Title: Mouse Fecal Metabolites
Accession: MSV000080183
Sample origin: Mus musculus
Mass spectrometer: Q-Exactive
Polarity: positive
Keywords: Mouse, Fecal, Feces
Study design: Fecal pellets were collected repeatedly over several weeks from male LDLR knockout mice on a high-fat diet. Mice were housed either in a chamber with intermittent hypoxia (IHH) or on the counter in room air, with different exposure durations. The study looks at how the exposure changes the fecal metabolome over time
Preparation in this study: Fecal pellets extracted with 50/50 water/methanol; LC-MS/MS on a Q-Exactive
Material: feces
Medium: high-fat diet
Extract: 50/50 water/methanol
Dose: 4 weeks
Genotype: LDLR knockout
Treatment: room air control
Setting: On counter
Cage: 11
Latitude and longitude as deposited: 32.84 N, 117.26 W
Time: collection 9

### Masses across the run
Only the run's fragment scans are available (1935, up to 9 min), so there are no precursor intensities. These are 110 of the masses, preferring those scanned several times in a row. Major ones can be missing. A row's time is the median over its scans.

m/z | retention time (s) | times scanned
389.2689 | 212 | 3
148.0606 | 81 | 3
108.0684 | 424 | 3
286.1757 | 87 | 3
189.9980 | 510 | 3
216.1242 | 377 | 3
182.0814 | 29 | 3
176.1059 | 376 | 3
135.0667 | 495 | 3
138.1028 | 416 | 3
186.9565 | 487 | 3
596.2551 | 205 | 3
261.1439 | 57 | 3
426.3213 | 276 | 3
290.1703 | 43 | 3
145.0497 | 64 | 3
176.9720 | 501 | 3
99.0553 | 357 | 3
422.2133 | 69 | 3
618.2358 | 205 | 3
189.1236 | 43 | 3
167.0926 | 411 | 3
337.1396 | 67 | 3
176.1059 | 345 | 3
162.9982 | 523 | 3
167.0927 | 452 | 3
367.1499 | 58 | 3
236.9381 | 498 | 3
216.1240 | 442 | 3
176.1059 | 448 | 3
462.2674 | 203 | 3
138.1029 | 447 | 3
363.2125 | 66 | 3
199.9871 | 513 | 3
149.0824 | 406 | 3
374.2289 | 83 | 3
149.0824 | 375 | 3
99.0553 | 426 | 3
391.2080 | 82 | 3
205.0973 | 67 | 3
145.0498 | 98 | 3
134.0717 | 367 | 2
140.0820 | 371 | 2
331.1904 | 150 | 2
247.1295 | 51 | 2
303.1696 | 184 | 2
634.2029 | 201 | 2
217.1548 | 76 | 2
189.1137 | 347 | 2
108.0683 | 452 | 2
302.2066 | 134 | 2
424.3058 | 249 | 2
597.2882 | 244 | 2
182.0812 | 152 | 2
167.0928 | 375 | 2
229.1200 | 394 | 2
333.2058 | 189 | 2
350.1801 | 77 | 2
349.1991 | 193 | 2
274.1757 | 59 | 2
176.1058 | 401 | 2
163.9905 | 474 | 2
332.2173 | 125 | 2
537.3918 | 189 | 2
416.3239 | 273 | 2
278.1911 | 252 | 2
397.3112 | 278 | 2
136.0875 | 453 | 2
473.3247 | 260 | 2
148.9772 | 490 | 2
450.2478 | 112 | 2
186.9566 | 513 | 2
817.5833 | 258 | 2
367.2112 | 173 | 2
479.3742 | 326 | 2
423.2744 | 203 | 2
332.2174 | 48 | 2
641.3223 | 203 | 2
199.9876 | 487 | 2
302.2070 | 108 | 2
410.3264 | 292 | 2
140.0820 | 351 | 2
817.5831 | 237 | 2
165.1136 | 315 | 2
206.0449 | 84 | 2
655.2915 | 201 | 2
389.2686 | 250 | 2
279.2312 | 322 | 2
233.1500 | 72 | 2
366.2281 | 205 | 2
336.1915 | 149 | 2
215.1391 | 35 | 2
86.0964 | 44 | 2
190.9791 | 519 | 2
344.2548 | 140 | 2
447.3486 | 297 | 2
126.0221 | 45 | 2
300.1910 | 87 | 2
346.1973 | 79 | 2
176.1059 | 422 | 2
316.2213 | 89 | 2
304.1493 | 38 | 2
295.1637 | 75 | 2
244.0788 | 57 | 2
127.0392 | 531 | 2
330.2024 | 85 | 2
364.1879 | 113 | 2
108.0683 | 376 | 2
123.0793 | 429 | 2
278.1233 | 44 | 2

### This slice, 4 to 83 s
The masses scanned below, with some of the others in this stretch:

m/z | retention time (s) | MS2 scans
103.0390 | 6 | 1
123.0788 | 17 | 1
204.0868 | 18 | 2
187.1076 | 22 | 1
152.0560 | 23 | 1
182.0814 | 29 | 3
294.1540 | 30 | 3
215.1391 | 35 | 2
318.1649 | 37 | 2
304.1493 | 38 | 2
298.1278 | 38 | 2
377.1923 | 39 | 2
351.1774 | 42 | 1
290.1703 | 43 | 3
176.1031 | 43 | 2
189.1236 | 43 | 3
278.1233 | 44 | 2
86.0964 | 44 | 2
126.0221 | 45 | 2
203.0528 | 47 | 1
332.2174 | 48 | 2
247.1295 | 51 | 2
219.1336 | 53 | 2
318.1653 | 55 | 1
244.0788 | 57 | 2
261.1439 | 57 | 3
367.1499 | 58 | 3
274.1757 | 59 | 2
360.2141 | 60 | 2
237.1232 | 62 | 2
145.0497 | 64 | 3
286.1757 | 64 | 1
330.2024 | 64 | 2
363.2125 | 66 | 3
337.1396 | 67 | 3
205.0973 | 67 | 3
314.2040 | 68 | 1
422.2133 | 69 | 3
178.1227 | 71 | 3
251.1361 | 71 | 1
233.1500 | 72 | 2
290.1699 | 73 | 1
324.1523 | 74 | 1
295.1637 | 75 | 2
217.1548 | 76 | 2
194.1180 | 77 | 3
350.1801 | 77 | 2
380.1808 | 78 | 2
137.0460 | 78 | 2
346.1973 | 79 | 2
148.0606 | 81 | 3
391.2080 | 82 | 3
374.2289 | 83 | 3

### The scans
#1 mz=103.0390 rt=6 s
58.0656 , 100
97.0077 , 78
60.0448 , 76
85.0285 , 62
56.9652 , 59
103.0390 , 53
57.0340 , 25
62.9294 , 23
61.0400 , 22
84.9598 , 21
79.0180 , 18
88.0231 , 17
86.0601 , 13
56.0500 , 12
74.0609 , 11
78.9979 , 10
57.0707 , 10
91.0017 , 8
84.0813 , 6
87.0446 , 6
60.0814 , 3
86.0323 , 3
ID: Likely formula C4H6O3 ([M+H]+, ion C4H7O3+). Some main peaks are unassigned, so the spectrum may be mixed.

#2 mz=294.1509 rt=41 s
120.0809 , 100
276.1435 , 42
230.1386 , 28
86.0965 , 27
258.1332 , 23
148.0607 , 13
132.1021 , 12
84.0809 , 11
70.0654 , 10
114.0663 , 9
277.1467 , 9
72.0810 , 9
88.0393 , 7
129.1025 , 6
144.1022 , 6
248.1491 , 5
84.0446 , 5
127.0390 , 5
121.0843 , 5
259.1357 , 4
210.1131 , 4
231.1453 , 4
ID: Candidate ion formulas, none certain: C16H24NO2S+, score 0.10. Small ions: 120.0809 C8H10N+, 88.0393 C3H6NO2+, 86.0965 C5H12N+, 84.0809 C5H10N+, 84.0446 C4H6NO+, 72.0810 C4H10N+, 70.0654 C4H8N+. Commonly read as 120.0809 (phenylalanine immonium), 86.0965 (leucine or isoleucine immonium), though other structures fit.

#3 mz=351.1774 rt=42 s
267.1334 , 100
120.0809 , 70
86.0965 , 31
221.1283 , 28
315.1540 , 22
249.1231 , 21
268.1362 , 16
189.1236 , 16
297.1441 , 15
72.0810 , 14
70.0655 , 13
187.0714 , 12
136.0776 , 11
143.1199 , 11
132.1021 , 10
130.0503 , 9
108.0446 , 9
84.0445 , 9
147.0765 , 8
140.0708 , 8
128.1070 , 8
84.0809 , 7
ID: Likely formula C14H26N2O8 ([M+H]+, ion C14H27N2O8+). This scan alone may not settle the call.
Peaks:
  70.0655 C4H8N+
  72.0810 C4H10N+
  84.0445 C4H6NO+
  84.0809 C5H10N+
  86.0965 C5H12N+
  108.0446 C6H6NO+
  120.0809 C8H10N+
  128.1070 C7H14NO+
  130.0503 C5H8NO3+
  132.1021 C6H14NO2+
  140.0708 C7H10NO2+
  147.0765 C5H11N2O3+
  187.0714 C7H11N2O4+ (loss of C7H16O4)
  189.1236 C8H17N2O3+ (loss of C6H10O5)
  221.1283 C12H17N2O2+
  249.1231 C13H17N2O3+
  267.1334 C13H19N2O4+
  297.1441 C14H21N2O5+ (loss of 3 H2O)
  315.1540 C14H23N2O6+ (loss of 2 H2O)

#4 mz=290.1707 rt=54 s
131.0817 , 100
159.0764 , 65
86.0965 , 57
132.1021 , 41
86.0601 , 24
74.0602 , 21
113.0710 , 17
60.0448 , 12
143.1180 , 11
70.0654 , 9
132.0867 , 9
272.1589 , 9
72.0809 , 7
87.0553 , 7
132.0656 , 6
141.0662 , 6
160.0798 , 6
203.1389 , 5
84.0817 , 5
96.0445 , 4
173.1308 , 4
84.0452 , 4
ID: Likely formula C12H23N3O5 ([M+H]+, ion C12H24N3O5+).
Candidates for C12H23N3O5 [M+H]+, with the chance of each:
  Gly-Thr-Leu, CC(C)CC(NC(=O)C(NC(=O)CN)C(C)O)C(=O)O (0.15)
  Gly-Thr-Ile, CCC(C)C(NC(=O)C(NC(=O)CN)C(C)O)C(=O)O (0.03)
  none of these (0.82)
Peaks:
  60.0448 C2H6NO+
  70.0654 C4H8N+
  72.0809 C4H10N+
  74.0602 C3H8NO+
  84.0452 C4H6NO+
  84.0817 C5H10N+
  86.0601 C4H8NO+
  86.0965 C5H12N+
  87.0553 C3H7N2O+
  96.0445 C5H6NO+ (loss of C7H18N2O4)
  113.0710 C5H9N2O+ (loss of C7H15NO4)
  131.0817 C5H11N2O2+ (loss of C7H13NO3)
  132.0656 C5H10NO3+ (loss of C7H14N2O2)
  132.1021 C6H14NO2+ (loss of C6H10N2O3)
  141.0662 C6H9N2O2+ (loss of C6H15NO3)
  143.1180 C7H15N2O+ (loss of C5H9NO4)
  159.0764 C6H11N2O3+ (loss of C6H13NO2)
  203.1389 C9H19N2O3+ (loss of C3H5NO2)
  272.1589 C12H22N3O4+ (loss of H2O)

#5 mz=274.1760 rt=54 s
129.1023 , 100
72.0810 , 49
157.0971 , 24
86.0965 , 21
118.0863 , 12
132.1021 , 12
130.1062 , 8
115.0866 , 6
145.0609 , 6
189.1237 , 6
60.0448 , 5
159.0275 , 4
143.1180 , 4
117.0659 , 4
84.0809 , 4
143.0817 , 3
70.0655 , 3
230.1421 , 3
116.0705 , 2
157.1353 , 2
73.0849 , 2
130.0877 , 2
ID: Likely formula C12H23N3O4 ([M+H]+, ion C12H24N3O4+).
Candidates for C12H23N3O4 [M+H]+, with the chance of each:
  Gly-Val-Val, CC(C)C(NC(=O)C(NC(=O)CN)C(C)C)C(=O)O (0.45)
  Val-Gly-Val, CC(C)C(N)C(=O)NCC(=O)NC(C(=O)O)C(C)C (0.05)
  none of these (0.50)
Peaks:
  60.0448 C2H6NO+
  72.0810 C4H10N+
  86.0965 C5H12N+ (loss of C7H12N2O4)
  115.0866 C5H11N2O+ (loss of C7H13NO3)
  118.0863 C5H12NO2+ (loss of C7H12N2O2)
  129.1023 C6H13N2O+ (loss of C6H11NO3)
  132.1021 C6H14NO2+ (loss of C6H10N2O2)
  143.1180 C7H15N2O+ (loss of C5H9NO3)
  145.0609 C5H9N2O3+ (loss of C7H15NO)
  157.0971 C7H13N2O2+ (loss of C5H11NO2)
  189.1237 C8H17N2O3+ (loss of C4H7NO)

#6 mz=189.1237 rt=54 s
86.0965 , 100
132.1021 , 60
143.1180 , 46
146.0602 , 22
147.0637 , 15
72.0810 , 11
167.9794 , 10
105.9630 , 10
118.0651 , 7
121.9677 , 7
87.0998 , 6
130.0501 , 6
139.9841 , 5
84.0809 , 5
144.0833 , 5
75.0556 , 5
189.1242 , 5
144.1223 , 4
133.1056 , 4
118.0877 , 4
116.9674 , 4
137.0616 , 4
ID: [M+H]+, C8H16N2O3, CCC(C)C(NC(=O)CN)C(=O)O, Gly-Ile [level 2] A positional isomer or stereoisomer could give the same spectrum.
Peaks:
  72.0810 C4H10N+ (loss of C4H7NO3)
  75.0556 C2H7N2O+ (loss of C6H10O2)
  84.0809 C5H10N+ (loss of C3H7NO3)
  86.0965 C5H12N+ (loss of C3H5NO3)
  130.0501 C5H8NO3+ (loss of C3H9N)
  132.1021 C6H14NO2+ (loss of C2H3NO)
  143.1180 C7H15N2O+ (loss of CH2O2)
  189.1242 C8H17N2O3+ (precursor)

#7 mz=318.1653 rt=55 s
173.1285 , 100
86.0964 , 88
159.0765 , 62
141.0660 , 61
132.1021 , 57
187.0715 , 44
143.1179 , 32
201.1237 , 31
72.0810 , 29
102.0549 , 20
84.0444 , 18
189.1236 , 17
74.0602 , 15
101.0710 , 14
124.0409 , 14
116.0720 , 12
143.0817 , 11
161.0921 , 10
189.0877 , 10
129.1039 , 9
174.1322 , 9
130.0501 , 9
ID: Likely formula C13H23N3O6 ([M+H]+, ion C13H24N3O6+).
Peaks:
  72.0810 C4H10N+
  74.0602 C3H8NO+
  84.0444 C4H6NO+
  86.0964 C5H12N+
  101.0710 C4H9N2O+
  102.0549 C4H8NO2+
  130.0501 C5H8NO3+ (loss of C8H16N2O3)
  132.1021 C6H14NO2+ (loss of C7H10N2O4)
  141.0660 C6H9N2O2+ (loss of C7H15NO4)
  143.0817 C6H11N2O2+ (loss of C7H13NO4)
  143.1179 C7H15N2O+ (loss of C6H9NO5)
  159.0765 C6H11N2O3+ (loss of C7H13NO3)
  161.0921 C6H13N2O3+ (loss of C7H11NO3)
  173.1285 C8H17N2O2+ (loss of C5H7NO4)
  187.0715 C7H11N2O4+ (loss of C6H13NO2)
  189.0877 C7H13N2O4+ (loss of C6H11NO2)
  189.1236 C8H17N2O3+ (loss of C5H7NO3)
  201.1237 C9H17N2O3+ (loss of C4H7NO3)

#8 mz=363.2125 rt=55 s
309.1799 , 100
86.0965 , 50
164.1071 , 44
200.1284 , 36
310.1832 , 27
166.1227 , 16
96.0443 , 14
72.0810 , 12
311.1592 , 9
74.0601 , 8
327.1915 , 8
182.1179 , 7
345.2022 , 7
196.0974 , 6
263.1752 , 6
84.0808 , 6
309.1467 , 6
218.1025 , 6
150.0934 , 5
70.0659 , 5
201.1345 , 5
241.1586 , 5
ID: Likely formula C16H30N2O7 ([M+H]+, ion C16H31N2O7+).
Peaks:
  70.0659 C4H8N+
  72.0810 C4H10N+
  74.0601 C3H8NO+
  84.0808 C5H10N+
  86.0965 C5H12N+
  96.0443 C5H6NO+
  164.1071 C10H14NO+
  166.1227 C10H16NO+ (loss of C6H15NO6)
  182.1179 C10H16NO2+ (loss of C6H15NO5)
  196.0974 C10H14NO3+
  200.1284 C10H18NO3+ (loss of C6H13NO4)
  218.1025 C9H16NO5+ (loss of C7H15NO2)
  263.1752 C15H23N2O2+
  309.1799 C16H25N2O4+ (loss of 3 H2O)
  311.1592 C15H23N2O5+
  327.1915 C16H27N2O5+ (loss of 2 H2O)
  345.2022 C16H29N2O6+ (loss of H2O)

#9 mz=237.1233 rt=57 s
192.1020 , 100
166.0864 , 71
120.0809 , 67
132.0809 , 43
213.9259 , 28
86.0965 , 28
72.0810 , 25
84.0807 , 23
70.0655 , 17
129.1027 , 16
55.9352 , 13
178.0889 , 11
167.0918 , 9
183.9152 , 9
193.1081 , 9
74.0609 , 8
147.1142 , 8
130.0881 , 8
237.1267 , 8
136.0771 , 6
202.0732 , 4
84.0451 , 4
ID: Likely formula C12H16N2O3 ([M+H]+, ion C12H17N2O3+).
Peaks:
  70.0655 C4H8N+ (loss of C8H9NO3)
  72.0810 C4H10N+ (loss of C8H7NO3)
  74.0609 C3H8NO+ (loss of C9H9NO2)
  84.0451 C4H6NO+ (loss of C8H11NO2)
  84.0807 C5H10N+ (loss of C7H7NO3)
  86.0965 C5H12N+ (loss of C7H5NO3)
  120.0809 C8H10N+ (loss of C4H7NO3)
  129.1027 C6H13N2O+ (loss of C6H4O2)
  132.0809 C9H10N+ (loss of C3H7NO3)
  166.0864 C9H12NO2+ (loss of C3H5NO)
  192.1020 C11H14NO2+ (loss of CH3NO)

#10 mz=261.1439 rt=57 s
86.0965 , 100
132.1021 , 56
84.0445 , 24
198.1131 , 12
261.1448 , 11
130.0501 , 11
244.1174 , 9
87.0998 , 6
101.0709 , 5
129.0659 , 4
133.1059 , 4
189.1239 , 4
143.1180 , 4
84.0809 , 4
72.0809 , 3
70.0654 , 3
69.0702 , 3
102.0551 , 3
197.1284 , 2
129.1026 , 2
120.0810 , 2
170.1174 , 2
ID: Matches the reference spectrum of gamma-Glutamylleucine. Formula C11H20N2O5, ion [M+H]+, structure CC(C)CC(NC(=O)CCC(N)C(=O)O)C(=O)O. A positional isomer or stereoisomer could give the same spectrum.
Peaks:
  84.0445 C4H6NO+ (loss of C7H15NO4)
  86.0965 C5H12N+ (loss of C6H9NO5)
  102.0551 C4H8NO2+ (loss of C7H13NO3)
  130.0501 C5H8NO3+ (loss of C6H13NO2)
  132.1021 C6H14NO2+ (loss of C5H7NO3)
  170.1174 C9H16NO2+ (loss of C2H5NO3)
  198.1131 C10H16NO3+ (loss of CH5NO2)
  244.1174 C11H18NO5+ (loss of NH3)
  261.1448 C11H21N2O5+ (precursor)

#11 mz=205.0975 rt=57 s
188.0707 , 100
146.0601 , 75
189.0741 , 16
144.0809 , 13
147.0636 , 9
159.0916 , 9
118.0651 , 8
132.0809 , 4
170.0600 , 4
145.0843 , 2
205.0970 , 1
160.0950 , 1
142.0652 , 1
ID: Neutral formula C11H12N2O2 ([M+H]+); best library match Tryptophan, SMILES c12ccccc1[nH]cc2CC(N)C(=O)O. Could also be O=C(O)CNCc1c[nH]c2ccccc12.
Peaks:
  118.0651 C8H8N+ (loss of C3H5NO2)
  132.0809 C9H10N+ (loss of C2H3NO2)
  142.0652 C10H8N+ (loss of CH5NO2)
  144.0809 C10H10N+ (loss of CH3NO2)
  146.0601 C9H8NO+ (loss of C2H5NO)
  159.0916 C10H11N2+ (loss of CH2O2)
  170.0600 C11H8NO+ (loss of H2O + NH3)
  188.0707 C11H10NO2+ (loss of NH3)
  205.0970 C11H13N2O2+ (precursor)

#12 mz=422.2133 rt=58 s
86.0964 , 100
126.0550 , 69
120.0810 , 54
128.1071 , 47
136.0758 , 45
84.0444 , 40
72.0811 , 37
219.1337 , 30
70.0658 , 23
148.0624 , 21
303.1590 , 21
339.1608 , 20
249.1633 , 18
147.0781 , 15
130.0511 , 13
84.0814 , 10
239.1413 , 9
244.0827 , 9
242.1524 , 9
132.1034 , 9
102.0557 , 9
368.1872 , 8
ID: The ion is C17H32N3O9+. This ion alone may not settle the call.
Peaks:
  70.0658 C4H8N+
  72.0811 C4H10N+
  84.0444 C4H6NO+
  84.0814 C5H10N+
  86.0964 C5H12N+
  102.0557 C4H8NO2+
  120.0810 C8H10N+
  126.0550 C6H8NO2+
  128.1071 C7H14NO+
  136.0758 C8H10NO+
  148.0624 C8H8N2O+•
  219.1337 C9H19N2O4+
  244.0827 C10H14NO6+ (loss of C7H18N2O3)
  303.1590 C16H21N3O3+•

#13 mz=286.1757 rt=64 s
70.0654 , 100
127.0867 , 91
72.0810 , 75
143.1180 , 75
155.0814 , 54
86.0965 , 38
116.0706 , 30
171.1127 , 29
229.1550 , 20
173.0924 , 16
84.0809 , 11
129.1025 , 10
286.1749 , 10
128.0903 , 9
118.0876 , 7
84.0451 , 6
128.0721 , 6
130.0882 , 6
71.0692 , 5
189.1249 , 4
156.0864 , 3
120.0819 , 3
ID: Likely formula C13H23N3O4 ([M+H]+, ion C13H24N3O4+).
Peaks:
  70.0654 C4H8N+
  72.0810 C4H10N+
  84.0451 C4H6NO+
  84.0809 C5H10N+
  86.0965 C5H12N+
  116.0706 C5H10NO2+ (loss of C8H14N2O2)
  127.0867 C6H11N2O+ (loss of C7H13NO3)
  129.1025 C6H13N2O+ (loss of C7H11NO3)
  143.1180 C7H15N2O+ (loss of C6H9NO3)
  155.0814 C7H11N2O2+ (loss of C6H13NO2)
  171.1127 C8H15N2O2+ (loss of C5H9NO2)
  173.0924 C7H13N2O3+ (loss of C6H11NO)
  229.1550 C11H21N2O3+ (loss of C2H3NO)
  286.1749 C13H24N3O4+ (precursor)

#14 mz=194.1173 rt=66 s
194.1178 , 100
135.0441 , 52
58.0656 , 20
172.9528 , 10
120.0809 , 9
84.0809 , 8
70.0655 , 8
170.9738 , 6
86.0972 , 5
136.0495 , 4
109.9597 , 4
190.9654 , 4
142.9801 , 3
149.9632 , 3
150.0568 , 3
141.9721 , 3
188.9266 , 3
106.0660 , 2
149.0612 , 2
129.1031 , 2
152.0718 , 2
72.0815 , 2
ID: The ion is C11H16NO2+.
Peaks:
  58.0656 C3H8N+ (loss of C8H8O2)
  70.0655 C4H8N+ (loss of C7H8O2)
  84.0809 C5H10N+ (loss of C6H6O2)
  86.0972 C5H12N+ (loss of C6H4O2)
  120.0809 C8H10N+ (loss of C3H6O2)
  135.0441 C8H7O2+ (loss of C3H9N)
  194.1178 C11H16NO2+ (precursor)

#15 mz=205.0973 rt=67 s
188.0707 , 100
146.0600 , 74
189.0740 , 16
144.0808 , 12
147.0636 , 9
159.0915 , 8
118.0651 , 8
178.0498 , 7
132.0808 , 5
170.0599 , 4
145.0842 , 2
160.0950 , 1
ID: Neutral formula C11H12N2O2 ([M+H]+); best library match Tryptophan, SMILES C(c1c[nH]c2ccccc12)C(N)C(=O)O. The isomer O=C(O)CNCc1c[nH]c2ccccc12 fits about as well.
Peaks:
  118.0651 C8H8N+ (loss of C3H5NO2)
  132.0808 C9H10N+ (loss of C2H3NO2)
  144.0808 C10H10N+ (loss of CH3NO2)
  146.0600 C9H8NO+ (loss of C2H5NO)
  159.0915 C10H11N2+ (loss of CH2O2)
  170.0599 C11H8NO+ (loss of H2O + NH3)
  188.0707 C11H10NO2+ (loss of NH3)

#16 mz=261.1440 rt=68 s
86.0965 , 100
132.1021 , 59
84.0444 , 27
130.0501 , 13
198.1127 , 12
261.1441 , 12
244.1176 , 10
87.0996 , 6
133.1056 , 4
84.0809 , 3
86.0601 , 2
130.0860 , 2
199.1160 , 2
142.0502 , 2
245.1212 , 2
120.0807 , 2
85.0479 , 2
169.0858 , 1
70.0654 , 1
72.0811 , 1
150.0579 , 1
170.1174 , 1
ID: gamma-Glutamylleucine, C11H20N2O5, [M+H]+, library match (level 2). SMILES CC(C)CC(NC(=O)CCC(N)C(=O)O)C(=O)O A positional isomer or stereoisomer could give the same spectrum.
Peaks:
  84.0444 C4H6NO+ (loss of C7H15NO4)
  86.0601 C4H8NO+ (loss of C7H13NO4)
  86.0965 C5H12N+ (loss of C6H9NO5)
  130.0501 C5H8NO3+ (loss of C6H13NO2)
  132.1021 C6H14NO2+ (loss of C5H7NO3)
  142.0502 C6H8NO3+ (loss of C5H13NO2)
  169.0858 C9H13O3+ (loss of C2H8N2O2)
  170.1174 C9H16NO2+ (loss of C2H5NO3)
  198.1127 C10H16NO3+ (loss of CH5NO2)
  244.1176 C11H18NO5+ (loss of NH3)
  261.1441 C11H21N2O5+ (precursor)

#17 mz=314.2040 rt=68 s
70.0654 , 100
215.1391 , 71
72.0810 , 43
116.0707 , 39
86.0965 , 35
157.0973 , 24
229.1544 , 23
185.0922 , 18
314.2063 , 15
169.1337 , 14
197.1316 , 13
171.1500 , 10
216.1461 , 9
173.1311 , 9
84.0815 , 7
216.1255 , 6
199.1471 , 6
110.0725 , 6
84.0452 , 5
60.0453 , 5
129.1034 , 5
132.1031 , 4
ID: Small ions: 171.1500 C9H19N2O+, 116.0707 C5H10NO2+, 86.0965 C5H12N+, 84.0815 C5H10N+, 84.0452 C4H6NO+, 72.0810 C4H10N+, 70.0654 C4H8N+. Commonly read as 86.0965 (leucine or isoleucine immonium), 70.0654 (proline immonium), though other structures fit.

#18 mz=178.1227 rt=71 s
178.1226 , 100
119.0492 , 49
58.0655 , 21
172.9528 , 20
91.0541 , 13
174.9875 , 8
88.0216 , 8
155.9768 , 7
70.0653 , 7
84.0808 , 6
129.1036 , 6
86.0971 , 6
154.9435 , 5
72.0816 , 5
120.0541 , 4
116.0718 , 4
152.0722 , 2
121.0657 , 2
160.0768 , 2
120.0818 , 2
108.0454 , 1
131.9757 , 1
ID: The ion is C11H16NO+.
Candidates for C11H16NO [M]+, with the chance of each:
  (2-formylphenyl)methyl-trimethylazanium, C[N+](C)(C)Cc1ccccc1C=O (0.28)
  (3-formylphenyl)methyl-trimethylazanium, C[N+](C)(C)Cc1cccc(C=O)c1 (0.22)
  trimethyl(phenacyl)azanium, C[N+](C)(C)CC(=O)c1ccccc1 (0.10)
  none of these (0.40)
Peaks:
  58.0655 C3H8N+ (loss of C8H8O)
  70.0653 C4H8N+ (loss of C7H8O)
  72.0816 C4H10N+ (loss of C7H6O)
  84.0808 C5H10N+ (loss of C6H6O)
  86.0971 C5H12N+ (loss of C6H4O)
  91.0541 C7H7+ (loss of C4H9NO)
  119.0492 C8H7O+ (loss of C3H9N)
  178.1226 C11H16NO+ (precursor)

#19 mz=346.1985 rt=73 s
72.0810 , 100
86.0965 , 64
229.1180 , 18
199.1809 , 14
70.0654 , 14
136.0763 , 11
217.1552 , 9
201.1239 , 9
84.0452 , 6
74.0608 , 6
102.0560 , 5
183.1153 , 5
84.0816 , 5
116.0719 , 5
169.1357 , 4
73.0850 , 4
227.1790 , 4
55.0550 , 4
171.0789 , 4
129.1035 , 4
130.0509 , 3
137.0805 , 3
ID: Likely formula C15H27N3O6 ([M+H]+, ion C15H28N3O6+).
Peaks:
  70.0654 C4H8N+
  72.0810 C4H10N+
  74.0608 C3H8NO+
  84.0452 C4H6NO+
  84.0816 C5H10N+
  86.0965 C5H12N+
  102.0560 C4H8NO2+
  136.0763 C8H10NO+
  199.1809 C11H23N2O+ (loss of C4H5NO5)
  201.1239 C9H17N2O3+ (loss of C6H11NO3)
  217.1552 C10H21N2O3+ (loss of C5H7NO3)
  229.1180 C10H17N2O4+ (loss of C5H11NO2)

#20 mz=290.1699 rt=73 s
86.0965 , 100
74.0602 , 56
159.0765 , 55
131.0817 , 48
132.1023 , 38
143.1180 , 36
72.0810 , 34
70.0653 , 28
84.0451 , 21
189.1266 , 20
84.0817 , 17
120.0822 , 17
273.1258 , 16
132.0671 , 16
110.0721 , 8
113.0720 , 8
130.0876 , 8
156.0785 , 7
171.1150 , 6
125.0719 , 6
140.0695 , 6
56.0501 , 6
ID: Likely formula C12H23N3O5 ([M+H]+, ion C12H24N3O5+).
Candidates for C12H23N3O5 [M+H]+, with the chance of each:
  Thr-Gly-Leu, CC(C)CC(NC(=O)CNC(=O)C(N)C(C)O)C(=O)O (0.29)
  Thr-Gly-Ile, CCC(C)C(NC(=O)CNC(=O)C(N)C(C)O)C(=O)O (0.13)
  none of these (0.58)
Peaks:
  56.0501 C3H6N+
  70.0653 C4H8N+
  72.0810 C4H10N+
  74.0602 C3H8NO+
  84.0451 C4H6NO+
  84.0817 C5H10N+
  86.0965 C5H12N+
  110.0721 C5H8N3+ (loss of C7H16O5)
  113.0720 C5H9N2O+ (loss of C7H15NO4)
  125.0719 C6H9N2O+ (loss of C6H15NO4)
  131.0817 C5H11N2O2+ (loss of C7H13NO3)
  132.1023 C6H14NO2+ (loss of C6H10N2O3)
  143.1180 C7H15N2O+ (loss of C5H9NO4)
  159.0765 C6H11N2O3+ (loss of C6H13NO2)
  189.1266 C11H15N3+•

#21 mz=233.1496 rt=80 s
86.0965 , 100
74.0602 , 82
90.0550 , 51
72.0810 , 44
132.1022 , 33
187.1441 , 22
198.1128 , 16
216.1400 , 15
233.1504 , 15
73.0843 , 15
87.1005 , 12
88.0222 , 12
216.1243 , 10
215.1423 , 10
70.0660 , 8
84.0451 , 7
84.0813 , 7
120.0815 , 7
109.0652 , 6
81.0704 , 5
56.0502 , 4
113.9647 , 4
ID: The ion is C10H21N2O4+.
Peaks:
  56.0502 C3H6N+ (loss of C7H15NO4)
  70.0660 C4H8N+ (loss of C6H13NO4)
  72.0810 C4H10N+ (loss of C6H11NO4)
  74.0602 C3H8NO+ (loss of C7H13NO3)
  81.0704 C6H9+ (loss of C4H12N2O4)
  84.0451 C4H6NO+ (loss of C6H15NO3)
  84.0813 C5H10N+ (loss of C5H11NO4)
  86.0965 C5H12N+ (loss of C5H9NO4)
  90.0550 C3H8NO2+ (loss of C7H13NO2)
  109.0652 C7H9O+
  120.0815 C8H10N+
  132.1022 C6H14NO2+ (loss of C4H7NO2)
  187.1441 C9H19N2O2+ (loss of CH2O2)
  198.1128 C10H16NO3+ (loss of H2O + NH3)
  216.1243 C10H18NO4+ (loss of NH3)
  233.1504 C10H21N2O4+ (precursor)

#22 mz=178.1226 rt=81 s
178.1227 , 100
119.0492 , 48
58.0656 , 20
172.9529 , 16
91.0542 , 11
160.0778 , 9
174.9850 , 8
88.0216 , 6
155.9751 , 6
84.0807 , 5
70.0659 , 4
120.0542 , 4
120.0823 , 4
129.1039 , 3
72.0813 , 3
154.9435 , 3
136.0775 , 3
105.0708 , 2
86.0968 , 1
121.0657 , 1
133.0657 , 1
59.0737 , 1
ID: The ion is C11H16NO+. Class: Benzene and substituted derivatives.
Candidates for C11H16NO [M]+, with the chance of each:
  (2-formylphenyl)methyl-trimethylazanium, C[N+](C)(C)Cc1ccccc1C=O (0.28)
  (3-formylphenyl)methyl-trimethylazanium, C[N+](C)(C)Cc1cccc(C=O)c1 (0.22)
  trimethyl(phenacyl)azanium, C[N+](C)(C)CC(=O)c1ccccc1 (0.10)
  none of these (0.40)
Peaks:
  58.0656 C3H8N+ (loss of C8H8O)
  70.0659 C4H8N+ (loss of C7H8O)
  72.0813 C4H10N+ (loss of C7H6O)
  84.0807 C5H10N+ (loss of C6H6O)
  91.0542 C7H7+ (loss of C4H9NO)
  119.0492 C8H7O+ (loss of C3H9N)
  178.1227 C11H16NO+ (precursor)

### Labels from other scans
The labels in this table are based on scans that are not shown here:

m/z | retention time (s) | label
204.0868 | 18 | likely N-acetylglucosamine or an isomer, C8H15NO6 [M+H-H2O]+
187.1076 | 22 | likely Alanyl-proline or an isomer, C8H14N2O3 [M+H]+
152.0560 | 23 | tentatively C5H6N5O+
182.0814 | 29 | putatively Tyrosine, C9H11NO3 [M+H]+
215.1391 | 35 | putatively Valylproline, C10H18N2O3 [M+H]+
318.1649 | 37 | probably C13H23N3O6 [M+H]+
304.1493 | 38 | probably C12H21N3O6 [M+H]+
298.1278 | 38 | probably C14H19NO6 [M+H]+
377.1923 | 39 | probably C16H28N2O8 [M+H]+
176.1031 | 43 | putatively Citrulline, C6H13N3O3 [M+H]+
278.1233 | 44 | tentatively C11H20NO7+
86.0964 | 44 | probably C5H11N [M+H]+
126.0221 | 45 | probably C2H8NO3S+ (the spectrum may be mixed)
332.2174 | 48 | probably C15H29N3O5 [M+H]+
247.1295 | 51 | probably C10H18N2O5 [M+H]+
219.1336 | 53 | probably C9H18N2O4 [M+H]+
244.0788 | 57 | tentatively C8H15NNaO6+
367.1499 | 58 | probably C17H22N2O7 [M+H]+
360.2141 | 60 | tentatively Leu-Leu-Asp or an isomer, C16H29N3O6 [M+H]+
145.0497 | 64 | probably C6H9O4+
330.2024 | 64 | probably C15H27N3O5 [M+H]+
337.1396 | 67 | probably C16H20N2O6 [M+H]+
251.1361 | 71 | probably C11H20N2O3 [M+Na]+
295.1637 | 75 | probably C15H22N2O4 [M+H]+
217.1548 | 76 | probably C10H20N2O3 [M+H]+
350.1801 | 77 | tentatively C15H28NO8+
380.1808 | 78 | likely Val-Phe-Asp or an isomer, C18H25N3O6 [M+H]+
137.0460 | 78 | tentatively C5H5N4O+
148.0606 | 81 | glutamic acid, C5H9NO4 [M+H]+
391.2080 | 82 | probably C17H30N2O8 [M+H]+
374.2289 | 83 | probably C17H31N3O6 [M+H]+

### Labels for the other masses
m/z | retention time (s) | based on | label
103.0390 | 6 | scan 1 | probably C4H6O3 [M+H]+ (the spectrum may be mixed)
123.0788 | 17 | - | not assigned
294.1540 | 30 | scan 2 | not assigned
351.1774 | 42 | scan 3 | probably C14H26N2O8 [M+H]+
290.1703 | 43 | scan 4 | probably C12H23N3O5 [M+H]+
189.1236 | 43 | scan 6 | putatively Gly-Ile or an isomer, C8H16N2O3 [M+H]+
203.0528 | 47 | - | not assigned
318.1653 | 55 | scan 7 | probably C13H23N3O6 [M+H]+
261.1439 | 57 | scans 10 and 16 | putatively gamma-Glutamylleucine or an isomer, C11H20N2O5 [M+H]+
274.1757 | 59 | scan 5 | probably C12H23N3O4 [M+H]+
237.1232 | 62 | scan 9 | probably C12H16N2O3 [M+H]+
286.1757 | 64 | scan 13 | probably C13H23N3O4 [M+H]+
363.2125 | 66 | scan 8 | probably C16H30N2O7 [M+H]+
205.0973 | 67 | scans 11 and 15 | putatively Tryptophan or an isomer, C11H12N2O2 [M+H]+
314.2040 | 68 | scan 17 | not assigned
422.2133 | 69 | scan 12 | probably C17H32N3O9+
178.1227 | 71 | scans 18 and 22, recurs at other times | C11H16NO+ (perhaps background, or a peak's tail)
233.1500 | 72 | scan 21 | C10H21N2O4+
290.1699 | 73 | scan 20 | probably C12H23N3O5 [M+H]+
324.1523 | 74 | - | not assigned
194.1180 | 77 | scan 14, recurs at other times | C11H16NO2+ (perhaps background, or a peak's tail)
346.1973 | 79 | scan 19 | probably C15H27N3O6 [M+H]+